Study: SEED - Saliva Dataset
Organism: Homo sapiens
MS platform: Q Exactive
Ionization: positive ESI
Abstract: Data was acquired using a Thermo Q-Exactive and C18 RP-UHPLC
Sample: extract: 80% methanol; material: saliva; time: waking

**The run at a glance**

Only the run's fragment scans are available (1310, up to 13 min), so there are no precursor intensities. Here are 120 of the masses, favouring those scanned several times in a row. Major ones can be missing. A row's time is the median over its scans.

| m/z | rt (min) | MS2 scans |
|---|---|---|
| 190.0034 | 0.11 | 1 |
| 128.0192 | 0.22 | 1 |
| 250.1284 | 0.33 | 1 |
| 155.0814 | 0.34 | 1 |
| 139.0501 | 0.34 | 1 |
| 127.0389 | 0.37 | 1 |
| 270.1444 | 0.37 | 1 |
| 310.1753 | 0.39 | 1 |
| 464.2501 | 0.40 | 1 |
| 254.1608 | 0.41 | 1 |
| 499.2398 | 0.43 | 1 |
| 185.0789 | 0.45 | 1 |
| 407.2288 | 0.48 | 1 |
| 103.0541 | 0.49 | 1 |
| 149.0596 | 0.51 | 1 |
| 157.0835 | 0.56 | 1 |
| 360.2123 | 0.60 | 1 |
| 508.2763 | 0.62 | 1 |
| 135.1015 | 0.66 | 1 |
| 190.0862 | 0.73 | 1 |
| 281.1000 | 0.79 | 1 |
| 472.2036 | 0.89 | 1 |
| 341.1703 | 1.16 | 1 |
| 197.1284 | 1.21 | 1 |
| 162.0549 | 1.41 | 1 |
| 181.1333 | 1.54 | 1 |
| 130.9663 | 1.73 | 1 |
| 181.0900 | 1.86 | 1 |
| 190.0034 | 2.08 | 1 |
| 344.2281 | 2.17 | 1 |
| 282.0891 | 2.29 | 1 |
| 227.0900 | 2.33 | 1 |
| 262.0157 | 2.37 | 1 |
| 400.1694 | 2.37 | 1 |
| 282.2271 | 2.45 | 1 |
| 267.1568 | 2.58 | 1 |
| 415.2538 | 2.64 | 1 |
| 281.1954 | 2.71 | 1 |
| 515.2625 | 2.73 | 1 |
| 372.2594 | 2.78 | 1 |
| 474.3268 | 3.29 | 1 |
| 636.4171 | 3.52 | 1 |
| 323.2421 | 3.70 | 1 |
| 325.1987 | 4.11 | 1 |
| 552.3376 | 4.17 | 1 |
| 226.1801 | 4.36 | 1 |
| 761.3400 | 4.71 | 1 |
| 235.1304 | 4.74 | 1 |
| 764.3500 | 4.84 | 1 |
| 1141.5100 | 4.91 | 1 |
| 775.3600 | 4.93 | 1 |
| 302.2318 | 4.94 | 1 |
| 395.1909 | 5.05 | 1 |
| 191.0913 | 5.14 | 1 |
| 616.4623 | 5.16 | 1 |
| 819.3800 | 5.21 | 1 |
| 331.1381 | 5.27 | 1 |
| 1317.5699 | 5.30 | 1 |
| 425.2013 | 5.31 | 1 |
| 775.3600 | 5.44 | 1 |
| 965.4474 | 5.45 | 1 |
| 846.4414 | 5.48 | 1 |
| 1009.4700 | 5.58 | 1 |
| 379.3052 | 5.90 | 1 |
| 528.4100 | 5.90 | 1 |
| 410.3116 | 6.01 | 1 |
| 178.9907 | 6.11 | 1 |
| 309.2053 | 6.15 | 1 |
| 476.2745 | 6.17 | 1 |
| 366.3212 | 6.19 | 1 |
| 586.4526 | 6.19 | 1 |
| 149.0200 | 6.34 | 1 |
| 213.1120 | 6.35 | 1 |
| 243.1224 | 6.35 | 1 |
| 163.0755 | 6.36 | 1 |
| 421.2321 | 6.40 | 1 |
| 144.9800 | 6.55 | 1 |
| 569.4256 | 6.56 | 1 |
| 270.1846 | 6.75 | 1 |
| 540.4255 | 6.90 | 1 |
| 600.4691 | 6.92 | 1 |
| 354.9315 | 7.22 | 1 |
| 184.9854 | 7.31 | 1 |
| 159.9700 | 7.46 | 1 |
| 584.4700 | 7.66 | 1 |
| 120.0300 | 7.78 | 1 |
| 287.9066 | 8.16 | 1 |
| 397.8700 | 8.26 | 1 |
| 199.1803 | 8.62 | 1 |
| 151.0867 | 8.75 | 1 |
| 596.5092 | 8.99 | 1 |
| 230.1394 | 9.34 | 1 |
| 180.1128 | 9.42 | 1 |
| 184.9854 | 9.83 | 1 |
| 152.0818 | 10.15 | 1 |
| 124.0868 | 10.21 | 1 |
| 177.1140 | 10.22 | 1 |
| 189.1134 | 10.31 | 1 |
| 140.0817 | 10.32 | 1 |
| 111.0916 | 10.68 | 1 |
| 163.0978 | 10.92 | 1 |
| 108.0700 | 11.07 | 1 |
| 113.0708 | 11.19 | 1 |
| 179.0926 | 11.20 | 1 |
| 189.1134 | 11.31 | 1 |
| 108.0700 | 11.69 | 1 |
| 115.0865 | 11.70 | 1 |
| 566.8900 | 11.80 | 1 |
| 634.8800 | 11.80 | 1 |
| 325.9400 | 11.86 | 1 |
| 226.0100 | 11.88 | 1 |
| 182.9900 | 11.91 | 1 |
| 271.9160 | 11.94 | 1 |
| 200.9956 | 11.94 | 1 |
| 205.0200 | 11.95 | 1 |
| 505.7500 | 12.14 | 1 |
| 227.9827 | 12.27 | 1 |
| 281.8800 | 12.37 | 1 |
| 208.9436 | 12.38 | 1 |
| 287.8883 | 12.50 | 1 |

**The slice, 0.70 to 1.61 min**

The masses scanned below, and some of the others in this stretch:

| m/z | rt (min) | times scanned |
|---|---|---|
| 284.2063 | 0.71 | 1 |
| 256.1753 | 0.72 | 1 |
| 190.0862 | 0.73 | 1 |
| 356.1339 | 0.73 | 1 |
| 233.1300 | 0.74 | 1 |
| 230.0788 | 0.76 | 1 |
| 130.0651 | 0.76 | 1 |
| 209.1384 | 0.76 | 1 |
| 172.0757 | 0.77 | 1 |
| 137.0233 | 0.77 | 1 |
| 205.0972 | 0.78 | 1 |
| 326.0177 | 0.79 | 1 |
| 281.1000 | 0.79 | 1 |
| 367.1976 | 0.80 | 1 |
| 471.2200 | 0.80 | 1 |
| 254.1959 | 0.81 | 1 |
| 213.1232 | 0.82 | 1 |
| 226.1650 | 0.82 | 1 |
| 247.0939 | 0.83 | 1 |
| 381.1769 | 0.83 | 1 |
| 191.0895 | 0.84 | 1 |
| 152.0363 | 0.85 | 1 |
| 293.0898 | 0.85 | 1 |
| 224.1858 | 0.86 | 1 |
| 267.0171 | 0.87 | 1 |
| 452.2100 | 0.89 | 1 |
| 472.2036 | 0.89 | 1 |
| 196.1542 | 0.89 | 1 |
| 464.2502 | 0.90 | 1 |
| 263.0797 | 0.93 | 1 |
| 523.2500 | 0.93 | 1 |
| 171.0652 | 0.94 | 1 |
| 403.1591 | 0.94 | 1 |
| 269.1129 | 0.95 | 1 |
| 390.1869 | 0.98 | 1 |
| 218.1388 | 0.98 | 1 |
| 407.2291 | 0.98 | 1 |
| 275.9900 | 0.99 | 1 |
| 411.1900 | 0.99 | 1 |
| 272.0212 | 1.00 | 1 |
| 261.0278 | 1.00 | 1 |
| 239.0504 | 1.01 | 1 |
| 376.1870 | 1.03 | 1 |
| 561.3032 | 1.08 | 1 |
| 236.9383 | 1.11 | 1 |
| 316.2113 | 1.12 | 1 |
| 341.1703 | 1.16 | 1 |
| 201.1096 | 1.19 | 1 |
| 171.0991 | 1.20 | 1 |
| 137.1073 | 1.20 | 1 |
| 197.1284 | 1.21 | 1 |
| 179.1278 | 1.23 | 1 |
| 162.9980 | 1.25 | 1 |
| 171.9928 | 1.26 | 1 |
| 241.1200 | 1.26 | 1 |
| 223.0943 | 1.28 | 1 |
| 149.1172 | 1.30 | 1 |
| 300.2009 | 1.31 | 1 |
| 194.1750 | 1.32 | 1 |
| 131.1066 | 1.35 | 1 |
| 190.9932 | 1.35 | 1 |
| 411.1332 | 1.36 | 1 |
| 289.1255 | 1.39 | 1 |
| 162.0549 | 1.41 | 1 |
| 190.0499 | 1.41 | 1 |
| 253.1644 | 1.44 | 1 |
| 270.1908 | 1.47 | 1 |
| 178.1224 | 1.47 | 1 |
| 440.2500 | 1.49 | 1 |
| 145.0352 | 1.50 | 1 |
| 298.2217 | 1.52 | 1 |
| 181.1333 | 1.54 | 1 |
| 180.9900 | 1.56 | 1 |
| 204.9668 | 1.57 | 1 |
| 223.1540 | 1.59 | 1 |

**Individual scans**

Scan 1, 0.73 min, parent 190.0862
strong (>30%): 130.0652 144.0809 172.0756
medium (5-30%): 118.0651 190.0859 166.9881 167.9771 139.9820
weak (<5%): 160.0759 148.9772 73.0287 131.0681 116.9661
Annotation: Likely formula C11H11NO2 ([M+H]+, ion C11H12NO2+). Class: Indoles and derivatives.
Structure candidates for C11H11NO2 [M+H]+, most likely first:
2-hydroxy-3-(1H-indol-3-yl)propanal, O=CC(O)Cc1c[nH]c2ccccc12, p=0.25
2-hydroxy-3-(1H-indol-2-yl)propanal, O=CC(O)Cc1cc2ccccc2[nH]1, p=0.05
other, p=0.70
Peaks:
73.0287 C3H5O2+ (loss of C8H7N)
118.0651 C8H8N+ (loss of C3H4O2)
130.0652 C9H8N+ (loss of C2H4O2)
144.0809 C10H10N+ (loss of CH2O2)
160.0759 C10H10NO+ (loss of CH2O)
172.0756 C11H10NO+ (loss of H2O)
190.0859 C11H12NO2+ precursor

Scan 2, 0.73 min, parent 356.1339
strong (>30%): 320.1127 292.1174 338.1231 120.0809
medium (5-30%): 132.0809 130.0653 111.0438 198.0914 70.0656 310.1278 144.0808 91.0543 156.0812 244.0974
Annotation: Likely formula C16H21NO8 ([M+H]+, ion C16H22NO8+). Class: Carboxylic acids and derivatives.
Structure candidates for C16H21NO8 [M+H]+, most likely first:
COC1C(C(=O)NC(Cc2ccccc2)C(=O)O)OC(O)C(O)C1O (in silico), p=0.10
COC1C(O)OC(C(=O)NC(Cc2ccccc2)C(=O)O)C(O)C1O (in silico), p=0.03
other, p=0.87
Peaks:
70.0656 C4H8N+
91.0543 C7H7+
111.0438 C6H7O2+
120.0809 C8H10N+
130.0653 C9H8N+
132.0809 C9H10N+
144.0808 C10H10N+
156.0812 C11H10N+
198.0914 C13H12NO+
244.0974 C14H14NO3+
292.1174 C15H18NO5+ (loss of CH2O2 + H2O)
310.1278 C15H20NO6+ (loss of CH2O2)
320.1127 C16H18NO6+ (loss of 2 H2O)
338.1231 C16H20NO7+ (loss of H2O)

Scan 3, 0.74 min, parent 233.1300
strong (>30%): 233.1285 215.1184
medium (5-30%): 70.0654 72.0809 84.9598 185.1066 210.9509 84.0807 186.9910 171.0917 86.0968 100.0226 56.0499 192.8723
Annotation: Neutral losses: H2O to 215.1184. Fragments with one fitting formula: 171.0917 C11H11N2+, 86.0968 C5H12N+, 84.0807 C5H10N+, 72.0809 C4H10N+, 70.0654 C4H8N+, 56.0499 C3H6N+. No formula scored well. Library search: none.

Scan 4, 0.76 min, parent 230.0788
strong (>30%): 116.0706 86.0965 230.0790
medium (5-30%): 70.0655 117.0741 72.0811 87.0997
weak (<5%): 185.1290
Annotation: Tentative formulas, best first: C6H17NO6P+ 0.66; C11H13NNaO3+ 0.13. Assuming C6H17NO6P+: fragment formulas: 116.0706 C5H10NO2+, 86.0965 C5H12N+, 72.0811 C4H10N+, 70.0655 C4H8N+. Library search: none.

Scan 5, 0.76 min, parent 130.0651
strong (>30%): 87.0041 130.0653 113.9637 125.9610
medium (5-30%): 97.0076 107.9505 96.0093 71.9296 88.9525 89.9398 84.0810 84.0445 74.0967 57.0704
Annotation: Best ion formula, uncertain: C9H8N+. A better scan would help confirm this. Some main peaks are unassigned, so the spectrum may be mixed.

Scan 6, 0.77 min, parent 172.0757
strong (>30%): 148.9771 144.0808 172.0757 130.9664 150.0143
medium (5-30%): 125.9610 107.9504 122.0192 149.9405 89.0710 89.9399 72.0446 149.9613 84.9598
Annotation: Ion formula C11H10NO+; adduct and structure open. Another ion of the same compound would help confirm this. Some main peaks are unassigned, so the spectrum may be mixed.

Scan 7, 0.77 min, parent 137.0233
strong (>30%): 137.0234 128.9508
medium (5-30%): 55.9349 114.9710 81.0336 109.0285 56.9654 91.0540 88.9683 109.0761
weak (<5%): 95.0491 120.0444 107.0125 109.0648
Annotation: Reads as inorganic or metal-containing ion.

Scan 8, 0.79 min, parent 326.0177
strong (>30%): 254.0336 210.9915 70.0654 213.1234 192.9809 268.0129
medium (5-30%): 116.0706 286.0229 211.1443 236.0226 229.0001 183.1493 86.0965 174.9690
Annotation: Fragments with one fitting formula: 116.0706 C5H10NO2+, 86.0965 C5H12N+, 70.0654 C4H8N+. Tentative formulas, best first: C9H12NO10S+ 0.38. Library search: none.

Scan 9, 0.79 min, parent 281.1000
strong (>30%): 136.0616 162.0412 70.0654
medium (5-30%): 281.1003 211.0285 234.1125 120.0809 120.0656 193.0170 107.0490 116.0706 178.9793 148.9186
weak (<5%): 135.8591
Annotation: Likely formula C10H12N6O4 ([M+H]+, ion C10H13N6O4+).
Structure candidates for C10H12N6O4 [M+H]+, most likely first:
3-hydroxy-2-(7H-purin-6-ylcarbamoylamino)butanoic acid, CC(O)C(NC(=O)Nc1ncnc2nc[nH]c12)C(=O)O, p=0.53
other, p=0.47
Peaks:
70.0654 C4H8N+
116.0706 C5H10NO2+ (loss of C5H3N5O2)
120.0656 C4H10NO3+ (loss of C6H3N5O)
136.0616 C5H6N5+ (loss of C5H7NO4)
162.0412 C6H4N5O+ (loss of C4H9NO3)
281.1003 C10H13N6O4+ precursor

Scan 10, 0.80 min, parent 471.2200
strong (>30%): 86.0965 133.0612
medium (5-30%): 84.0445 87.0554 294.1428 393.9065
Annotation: Likely formula C19H30N6O8 ([M+H]+, ion C19H31N6O8+). Class: Polypeptides.
Structure candidates for C19H30N6O8 [M+H]+, most likely first:
CC(C)CC(NC(=O)C(CC(N)=O)NC(=O)C1CCC(=O)N1)C(=O)NC(CC(N)=O)C(=O)O (in silico), p=0.20
other, p=0.80
Peaks:
84.0445 C4H6NO+
86.0965 C5H12N+
87.0554 C3H7N2O+
133.0612 C4H9N2O3+

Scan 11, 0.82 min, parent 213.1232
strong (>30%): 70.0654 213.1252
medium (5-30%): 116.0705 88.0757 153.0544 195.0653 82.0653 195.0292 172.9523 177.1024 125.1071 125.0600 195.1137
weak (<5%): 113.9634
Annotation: Ion formula C10H17N2O3+; adduct and structure open. Class: Carboxylic acids and derivatives.
Peaks:
70.0654 C4H8N+ (loss of C6H9NO3)
82.0653 C5H8N+ (loss of C5H9NO3)
88.0757 C4H10NO+ (loss of C6H7NO2)
116.0705 C5H10NO2+ (loss of C5H7NO)
125.0600 C7H9O2+ (loss of C3H8N2O)
125.1071 C7H13N2+ (loss of C3H4O3)
153.0544 C8H9O3+ (loss of C2H8N2)
177.1024 C10H13N2O+ (loss of 2 H2O)
195.1137 C10H15N2O2+ (loss of H2O)
213.1252 C10H17N2O3+ precursor

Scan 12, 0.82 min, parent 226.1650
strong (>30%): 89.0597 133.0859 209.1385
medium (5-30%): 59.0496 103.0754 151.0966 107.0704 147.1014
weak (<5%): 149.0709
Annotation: Likely formula C9H20O5 ([M+NH4]+, ion C9H24NO5+). Class: Organooxygen compounds.
Structure candidates for C9H20O5 [M+NH4]+, most likely first:
COCCOCCOCCOCCO, p=0.45
3-[2-[2-(2-hydroxyethoxy)ethoxy]ethoxy]propan-1-ol, OCCCOCCOCCOCCO (in silico), p=0.05
1-[2-[2-(2-hydroxyethoxy)ethoxy]ethoxy]propan-2-ol, CC(O)COCCOCCOCCO (in silico), p=0.03
other, p=0.47
Peaks:
59.0496 C3H7O+
89.0597 C4H9O2+
103.0754 C5H11O2+
107.0704 C4H11O3+ (loss of C5H13NO2)
133.0859 C6H13O3+
147.1014 C7H15O3+
151.0966 C6H15O4+ (loss of C3H9NO)
209.1385 C9H21O5+ (loss of NH3)

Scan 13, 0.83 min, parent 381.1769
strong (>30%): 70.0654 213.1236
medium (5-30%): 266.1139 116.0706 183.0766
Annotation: Likely formula C17H24N4O6 ([M+H]+, ion C17H25N4O6+). Class: Polypeptides.
Structure candidates for C17H24N4O6 [M+H]+, most likely first:
O=C1CCC(C(=O)NCC(=O)N2CCCC2C(=O)N2CCCC2C(=O)O)N1 (in silico), p=0.20
other, p=0.80
Peaks:
70.0654 C4H8N+
116.0706 C5H10NO2+
183.0766 C8H11N2O3+ (loss of C9H14N2O3)
213.1236 C10H17N2O3+ (loss of C7H8N2O3)
266.1139 C12H16N3O4+ (loss of C5H9NO2)

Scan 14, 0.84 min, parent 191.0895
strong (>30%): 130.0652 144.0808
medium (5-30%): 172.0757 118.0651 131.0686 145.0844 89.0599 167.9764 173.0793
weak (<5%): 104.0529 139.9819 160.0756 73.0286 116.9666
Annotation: Likely formula C11H11NO2 ([M+H]+, ion C11H12NO2+). Class: Indoles and derivatives. What was isolated is the M+1 isotope of that ion.

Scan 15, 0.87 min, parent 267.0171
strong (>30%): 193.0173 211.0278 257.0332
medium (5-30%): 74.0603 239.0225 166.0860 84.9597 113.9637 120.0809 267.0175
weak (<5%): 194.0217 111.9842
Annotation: Reads as metal adduct ion.

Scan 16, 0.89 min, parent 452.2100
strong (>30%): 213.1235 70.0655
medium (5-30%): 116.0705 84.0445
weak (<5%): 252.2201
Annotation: Fragments with one fitting formula: 116.0705 C5H10NO2+, 84.0445 C4H6NO+, 70.0655 C4H8N+. No formula scored well. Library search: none.

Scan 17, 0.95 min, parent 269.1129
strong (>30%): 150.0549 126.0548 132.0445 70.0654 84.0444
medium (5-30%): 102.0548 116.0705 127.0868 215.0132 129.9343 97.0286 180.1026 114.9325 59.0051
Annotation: Ion formula C12H17N2O5+; adduct and structure open.
Peaks:
70.0654 C4H8N+ (loss of C8H9NO5)
84.0444 C4H6NO+ (loss of C8H11NO4)
97.0286 C5H5O2+ (loss of C7H12N2O3)
102.0548 C4H8NO2+ (loss of C8H9NO3)
116.0705 C5H10NO2+ (loss of C7H7NO3)
126.0548 C6H8NO2+ (loss of C6H9NO3)
127.0868 C6H11N2O+ (loss of C6H6O4)
132.0445 C8H6NO+ (loss of C4H11NO4)
150.0549 C8H8NO2+ (loss of C4H9NO3)
180.1026 C10H14NO2+ (loss of C2H3NO3)

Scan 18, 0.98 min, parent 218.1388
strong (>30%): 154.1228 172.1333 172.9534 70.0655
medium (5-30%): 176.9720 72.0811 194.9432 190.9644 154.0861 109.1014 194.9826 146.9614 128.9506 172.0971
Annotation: Ion formula C10H20NO4+; adduct and structure open. Class: Carboxylic acids and derivatives.
Peaks:
70.0655 C4H8N+ (loss of C6H12O4)
72.0811 C4H10N+ (loss of C6H10O4)
109.1014 C8H13+ (loss of C2H7NO4)
154.0861 C8H12NO2+
154.1228 C9H16NO+ (loss of CH2O2 + H2O)
172.0971 C8H14NO3+ (loss of C2H6O)
172.1333 C9H18NO2+ (loss of CH2O2)

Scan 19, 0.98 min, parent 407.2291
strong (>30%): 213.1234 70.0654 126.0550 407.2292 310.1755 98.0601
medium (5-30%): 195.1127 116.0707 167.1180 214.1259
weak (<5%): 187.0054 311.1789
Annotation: Likely formula C20H30N4O5 ([M+H]+, ion C20H31N4O5+).
Structure candidates for C20H30N4O5 [M+H]+, most likely first:
O=C(O)C1CCCN1C(=O)C1CCCN1C(=O)C1CCCN1C(=O)C1CCCN1 (in silico), p=0.22
O=C(OC(=O)C1CCCN1C(=O)C1CCCN1)C1CCCN1C(=O)C1CCCN1, p=0.04
other, p=0.74
Peaks:
70.0654 C4H8N+
98.0601 C5H8NO+
116.0707 C5H10NO2+
126.0550 C6H8NO2+
167.1180 C9H15N2O+
195.1127 C10H15N2O2+
213.1234 C10H17N2O3+ (loss of C10H14N2O2)
310.1755 C15H24N3O4+ (loss of C5H7NO)
407.2292 C20H31N4O5+ precursor

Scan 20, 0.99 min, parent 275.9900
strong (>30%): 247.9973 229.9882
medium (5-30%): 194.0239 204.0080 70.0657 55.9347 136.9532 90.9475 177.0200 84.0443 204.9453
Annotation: Fragments with one fitting formula: 84.0443 C4H6NO+, 70.0657 C4H8N+. No formula scored well. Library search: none.

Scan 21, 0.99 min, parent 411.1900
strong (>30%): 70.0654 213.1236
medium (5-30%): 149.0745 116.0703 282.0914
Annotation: Fragments with one fitting formula: 116.0703 C5H10NO2+, 70.0654 C4H8N+. Tentative formulas, best first: C15H31N4O7S+ 0.13. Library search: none.

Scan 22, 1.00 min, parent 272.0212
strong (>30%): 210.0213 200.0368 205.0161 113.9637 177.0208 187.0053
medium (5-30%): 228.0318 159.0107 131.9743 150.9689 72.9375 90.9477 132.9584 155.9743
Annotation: Neutral losses: CO2 to 228.0318. Tentative formulas, best first: C10H10NO6S+ 0.18. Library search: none.

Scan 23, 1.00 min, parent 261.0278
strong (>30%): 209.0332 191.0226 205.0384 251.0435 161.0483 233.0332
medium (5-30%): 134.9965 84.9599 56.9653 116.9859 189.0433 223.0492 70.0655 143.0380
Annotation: Probably not a sample metabolite as such: calcium adduct ion, CaC8H13O7+.

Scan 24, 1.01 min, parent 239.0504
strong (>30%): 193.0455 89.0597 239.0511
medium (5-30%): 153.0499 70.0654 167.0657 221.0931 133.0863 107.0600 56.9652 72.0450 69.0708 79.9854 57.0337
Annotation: Neutral losses: CH2O2 to 193.0455, C3H2O3 to 153.0499. Fragments with one fitting formula: 72.0450 C3H6NO+, 70.0654 C4H8N+, 57.0337 C3H5O+. No formula scored well. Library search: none.

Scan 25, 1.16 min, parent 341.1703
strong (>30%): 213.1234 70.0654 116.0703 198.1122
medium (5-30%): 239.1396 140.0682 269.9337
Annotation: Likely formula C16H24N2O6 ([M+H]+, ion C16H25N2O6+). Class: Carboxylic acids and derivatives.
Peaks:
70.0654 C4H8N+
116.0703 C5H10NO2+
198.1122 C10H16NO3+ (loss of C6H9NO3)
213.1234 C10H17N2O3+ (loss of C6H8O3)
239.1396 C12H19N2O3+ (loss of C4H6O3)

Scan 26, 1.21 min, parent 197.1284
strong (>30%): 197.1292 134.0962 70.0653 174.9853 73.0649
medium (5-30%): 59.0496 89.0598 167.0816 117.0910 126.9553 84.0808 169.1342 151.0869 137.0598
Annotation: Ion formula C10H17N2O2+; adduct and structure open.
Structure candidates for C10H16N2O2 [M+H]+, most likely first:
alpha-Amino-1H-pyrrole-1-hexanoic acid, NC(CCCCn1cccc1)C(=O)O, p=0.53
Amyclenomycin, NC1C=CC(CCC(N)C(=O)O)C=C1, p=0.04
other, p=0.43
Peaks:
59.0496 C3H7O+ (loss of C7H10N2O)
70.0653 C4H8N+ (loss of C6H9NO2)
73.0649 C4H9O+ (loss of C6H8N2O)
84.0808 C5H10N+ (loss of C5H7NO2)
117.0910 C6H13O2+ (loss of C4H4N2)
134.0962 C9H12N+ (loss of CH5NO2)
137.0598 C8H9O2+ (loss of C2H8N2)
151.0869 C8H11N2O+ (loss of C2H6O)
167.0816 C8H11N2O2+ (loss of C2H6)
169.1342 C9H17N2O+ (loss of CO)
197.1292 C10H17N2O2+ precursor

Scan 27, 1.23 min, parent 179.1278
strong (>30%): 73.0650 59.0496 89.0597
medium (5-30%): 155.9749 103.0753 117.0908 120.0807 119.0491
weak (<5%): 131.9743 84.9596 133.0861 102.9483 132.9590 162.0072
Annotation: Tentative formulas, best first: C8H19O4+ 0.77. Top candidate: [M+H]+ of C8H18O4. Assuming C8H19O4+: assigned ions: 117.0908 C6H13O2+, 103.0753 C5H11O2+, 89.0597 C4H9O2+, 73.0650 C4H9O+, 59.0496 C3H7O+. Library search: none.

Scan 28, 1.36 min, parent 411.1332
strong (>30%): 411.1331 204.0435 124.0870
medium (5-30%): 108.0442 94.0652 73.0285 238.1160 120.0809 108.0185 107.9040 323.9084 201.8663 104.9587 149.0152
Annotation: Fragments with one fitting formula: 124.0870 C6H10N3+, 120.0809 C8H10N+, 108.0442 C6H6NO+, 94.0652 C6H8N+, 73.0285 C3H5O2+. No formula scored well. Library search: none.

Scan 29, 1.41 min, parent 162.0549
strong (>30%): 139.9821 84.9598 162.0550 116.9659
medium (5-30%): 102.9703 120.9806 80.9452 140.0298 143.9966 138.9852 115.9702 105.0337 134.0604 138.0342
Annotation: Ion formula C9H8NO2+; adduct and structure open. Possibly formed in the source. Some main peaks are unassigned, so the spectrum may be mixed.

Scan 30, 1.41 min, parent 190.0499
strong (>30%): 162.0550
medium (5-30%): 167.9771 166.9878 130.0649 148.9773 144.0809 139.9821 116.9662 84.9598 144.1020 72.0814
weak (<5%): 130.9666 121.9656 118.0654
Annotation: Likely Kynurenic acid, O=C(O)c1cc(=O)c2ccccc2[nH]1 (C10H7NO3, [M+H]+). Class: Quinolines and derivatives.
Structure candidates for C10H7NO3 [M+H]+, most likely first:
Kynurenic acid, O=C(O)c1cc(=O)c2ccccc2[nH]1, p=0.74
other, p=0.26
Peaks:
162.0550 C9H8NO2+ (loss of CO)

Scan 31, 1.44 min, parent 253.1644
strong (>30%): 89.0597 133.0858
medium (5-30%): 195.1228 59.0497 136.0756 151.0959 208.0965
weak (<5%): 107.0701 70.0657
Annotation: Likely formula C11H24O6 ([M+H]+, ion C11H25O6+). Class: Organooxygen compounds.
Structure candidates for C11H24O6 [M+H]+, most likely first:
CC(CO)OCCOCCOCCOCCO (in silico), p=0.11
other, p=0.89
Peaks:
59.0497 C3H7O+ (loss of C8H18O5)
89.0597 C4H9O2+ (loss of C7H16O4)
107.0701 C4H11O3+ (loss of C7H14O3)
133.0858 C6H13O3+ (loss of C5H12O3)
151.0959 C6H15O4+ (loss of C5H10O2)
195.1228 C8H19O5+ (loss of C3H6O)

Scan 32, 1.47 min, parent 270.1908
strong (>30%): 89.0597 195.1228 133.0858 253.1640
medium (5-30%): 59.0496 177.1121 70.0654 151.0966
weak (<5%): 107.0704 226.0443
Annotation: Elutes with scan 31, and together they fit one molecule, C11H24O6, as [M+H]+ there and [M+NH4]+ here. So this ion is probably C11H28NO6+.
Structure candidates for C11H24O6 [M+NH4]+, most likely first:
CC(CO)OCCOCCOCCOCCO (in silico), p=0.10
CC(O)COCCOCCOCCOCCO, p=0.10
2,5,8,11,14-Pentaoxahexadecan-16-ol, COCCOCCOCCOCCOCCO, p=0.07
other, p=0.73
Peaks:
59.0496 C3H7O+
89.0597 C4H9O2+
107.0704 C4H11O3+ (loss of C7H17NO3)
133.0858 C6H13O3+
151.0966 C6H15O4+ (loss of C5H13NO2)
177.1121 C8H17O4+
195.1228 C8H19O5+ (loss of C3H9NO)
253.1640 C11H25O6+ (loss of NH3)

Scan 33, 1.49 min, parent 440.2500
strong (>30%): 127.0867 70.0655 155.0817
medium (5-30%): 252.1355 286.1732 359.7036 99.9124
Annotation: Likely formula C20H33N5O6 ([M+H]+, ion C20H34N5O6+). Class: Polypeptides.
Structure candidates for C20H33N5O6 [M+H]+, most likely first:
CCC(C)C(NC(=O)C1CCCN1C(=O)C1CCCN1C(=O)CN)C(=O)NCC(=O)O (in silico), p=0.08
CC(C)CC(NC(=O)C1CCCN1C(=O)C1CCCN1C(=O)CN)C(=O)NCC(=O)O (in silico), p=0.04
other, p=0.88
Peaks:
70.0655 C4H8N+
127.0867 C6H11N2O+
155.0817 C7H11N2O2+
252.1355 C14H20O4+•
286.1732 C8H24N5O6+ (loss of C12H10)

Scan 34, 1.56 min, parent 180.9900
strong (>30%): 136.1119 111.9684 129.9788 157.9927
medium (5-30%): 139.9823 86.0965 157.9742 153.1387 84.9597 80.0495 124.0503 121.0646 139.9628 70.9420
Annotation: Reads as inorganic or metal-containing ion. A better scan would help confirm this.

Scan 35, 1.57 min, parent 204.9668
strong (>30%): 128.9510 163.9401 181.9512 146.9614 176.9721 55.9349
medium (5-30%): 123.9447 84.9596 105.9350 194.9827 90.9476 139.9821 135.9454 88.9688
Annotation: Reads as inorganic or metal-containing ion.

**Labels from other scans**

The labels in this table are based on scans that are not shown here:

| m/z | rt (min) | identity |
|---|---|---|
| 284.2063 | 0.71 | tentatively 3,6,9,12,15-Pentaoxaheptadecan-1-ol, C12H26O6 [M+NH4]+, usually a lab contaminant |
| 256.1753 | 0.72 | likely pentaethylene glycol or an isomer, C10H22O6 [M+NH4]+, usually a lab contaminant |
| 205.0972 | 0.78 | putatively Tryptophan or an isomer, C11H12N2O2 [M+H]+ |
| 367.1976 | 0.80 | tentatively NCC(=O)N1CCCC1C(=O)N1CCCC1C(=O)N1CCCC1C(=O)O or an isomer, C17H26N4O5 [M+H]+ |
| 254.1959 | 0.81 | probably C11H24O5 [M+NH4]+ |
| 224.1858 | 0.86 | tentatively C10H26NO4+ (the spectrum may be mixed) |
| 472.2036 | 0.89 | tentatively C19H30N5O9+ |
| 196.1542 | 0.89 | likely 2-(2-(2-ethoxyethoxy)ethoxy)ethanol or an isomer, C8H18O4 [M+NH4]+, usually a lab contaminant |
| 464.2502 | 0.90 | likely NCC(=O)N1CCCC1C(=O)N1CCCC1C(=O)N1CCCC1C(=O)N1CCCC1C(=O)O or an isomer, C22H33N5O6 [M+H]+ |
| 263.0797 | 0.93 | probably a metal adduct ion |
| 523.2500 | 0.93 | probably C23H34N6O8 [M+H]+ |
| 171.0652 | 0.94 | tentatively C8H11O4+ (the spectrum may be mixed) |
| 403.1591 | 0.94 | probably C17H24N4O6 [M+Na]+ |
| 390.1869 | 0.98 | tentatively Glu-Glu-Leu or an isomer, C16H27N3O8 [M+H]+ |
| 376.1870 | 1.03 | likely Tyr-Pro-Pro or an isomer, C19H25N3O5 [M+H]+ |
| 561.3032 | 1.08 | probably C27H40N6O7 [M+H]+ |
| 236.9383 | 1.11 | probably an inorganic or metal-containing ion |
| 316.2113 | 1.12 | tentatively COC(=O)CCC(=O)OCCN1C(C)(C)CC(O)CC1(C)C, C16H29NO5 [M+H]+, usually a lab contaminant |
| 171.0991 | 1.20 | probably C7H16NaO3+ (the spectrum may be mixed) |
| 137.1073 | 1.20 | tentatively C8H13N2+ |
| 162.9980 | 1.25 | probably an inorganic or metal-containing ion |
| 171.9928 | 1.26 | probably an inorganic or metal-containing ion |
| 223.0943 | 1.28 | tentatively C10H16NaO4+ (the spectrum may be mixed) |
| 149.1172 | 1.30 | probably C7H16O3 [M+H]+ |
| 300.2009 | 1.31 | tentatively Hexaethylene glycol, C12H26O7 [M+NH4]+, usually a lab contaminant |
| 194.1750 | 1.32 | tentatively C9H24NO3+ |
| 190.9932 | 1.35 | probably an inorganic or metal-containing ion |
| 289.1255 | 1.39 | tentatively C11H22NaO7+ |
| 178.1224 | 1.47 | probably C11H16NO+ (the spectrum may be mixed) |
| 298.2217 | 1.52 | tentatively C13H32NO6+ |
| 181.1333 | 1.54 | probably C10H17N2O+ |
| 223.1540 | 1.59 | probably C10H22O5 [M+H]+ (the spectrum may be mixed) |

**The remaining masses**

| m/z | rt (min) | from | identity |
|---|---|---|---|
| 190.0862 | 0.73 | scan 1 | probably C11H11NO2 [M+H]+ |
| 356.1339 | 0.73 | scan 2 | probably C16H21NO8 [M+H]+ |
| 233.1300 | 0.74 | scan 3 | unassigned |
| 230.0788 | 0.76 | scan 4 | unassigned |
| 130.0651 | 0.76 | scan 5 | tentatively C9H8N+ (the spectrum may be mixed) |
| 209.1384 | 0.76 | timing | probably [M+H]+ of the molecule that gives 226.1650 (C9H20O5) |
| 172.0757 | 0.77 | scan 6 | probably C11H10NO+ (the spectrum may be mixed) |
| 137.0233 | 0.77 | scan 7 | probably an inorganic or metal-containing ion |
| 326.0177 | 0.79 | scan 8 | unassigned |
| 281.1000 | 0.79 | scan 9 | probably C10H12N6O4 [M+H]+ |
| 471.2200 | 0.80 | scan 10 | probably C19H30N6O8 [M+H]+ |
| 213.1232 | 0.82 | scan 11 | C10H17N2O3+ |
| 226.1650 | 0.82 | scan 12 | probably C9H20O5 [M+NH4]+ |
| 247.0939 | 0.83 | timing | probably [M+K]+ of the molecule that gives 226.1650 (C9H20O5) |
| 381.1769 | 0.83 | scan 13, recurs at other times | probably C17H24N4O6 [M+H]+ (perhaps background, or a peak's tail) |
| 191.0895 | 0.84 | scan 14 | perhaps an isotope peak of C11H12NO2+ |
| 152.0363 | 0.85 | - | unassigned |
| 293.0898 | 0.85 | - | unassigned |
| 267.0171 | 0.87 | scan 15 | probably a metal adduct ion |
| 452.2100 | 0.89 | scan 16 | unassigned |
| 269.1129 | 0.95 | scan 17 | C12H17N2O5+ |
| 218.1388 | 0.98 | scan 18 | C10H20NO4+ |
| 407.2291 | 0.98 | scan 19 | probably C20H30N4O5 [M+H]+ |
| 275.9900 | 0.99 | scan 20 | unassigned |
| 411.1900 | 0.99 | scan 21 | unassigned |
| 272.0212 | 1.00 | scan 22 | unassigned |
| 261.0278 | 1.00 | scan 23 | probably a calcium adduct ion |
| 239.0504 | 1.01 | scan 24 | unassigned |
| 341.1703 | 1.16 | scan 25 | probably C16H24N2O6 [M+H]+ |
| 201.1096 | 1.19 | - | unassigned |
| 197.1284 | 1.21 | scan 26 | C10H17N2O2+ |
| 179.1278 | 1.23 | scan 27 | unassigned |
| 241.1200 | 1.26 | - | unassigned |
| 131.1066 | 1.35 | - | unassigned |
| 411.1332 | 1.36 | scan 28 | unassigned |
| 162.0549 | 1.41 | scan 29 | probably C9H8NO2+ (the spectrum may be mixed) |
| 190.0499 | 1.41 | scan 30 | likely Kynurenic acid, C10H7NO3 [M+H]+ |
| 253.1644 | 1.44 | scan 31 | probably C11H24O6 [M+H]+ |
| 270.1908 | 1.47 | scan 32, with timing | probably [M+NH4]+ of the molecule that gives 253.1644 (C11H24O6) |
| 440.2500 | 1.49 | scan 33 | probably C20H33N5O6 [M+H]+ |
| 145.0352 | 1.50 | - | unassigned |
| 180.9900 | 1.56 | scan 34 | probably an inorganic or metal-containing ion |
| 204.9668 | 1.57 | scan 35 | probably an inorganic or metal-containing ion |

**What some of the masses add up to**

- At 0.82 min, 3 masses probably come from one molecule, C9H20O5: 226.1650 [M+NH4]+, 209.1384 [M+H]+ and 247.0939 [M+K]+.
- At 1.44 min, 2 masses probably come from one molecule, C11H24O6: 253.1644 [M+H]+ and 270.1908 [M+NH4]+.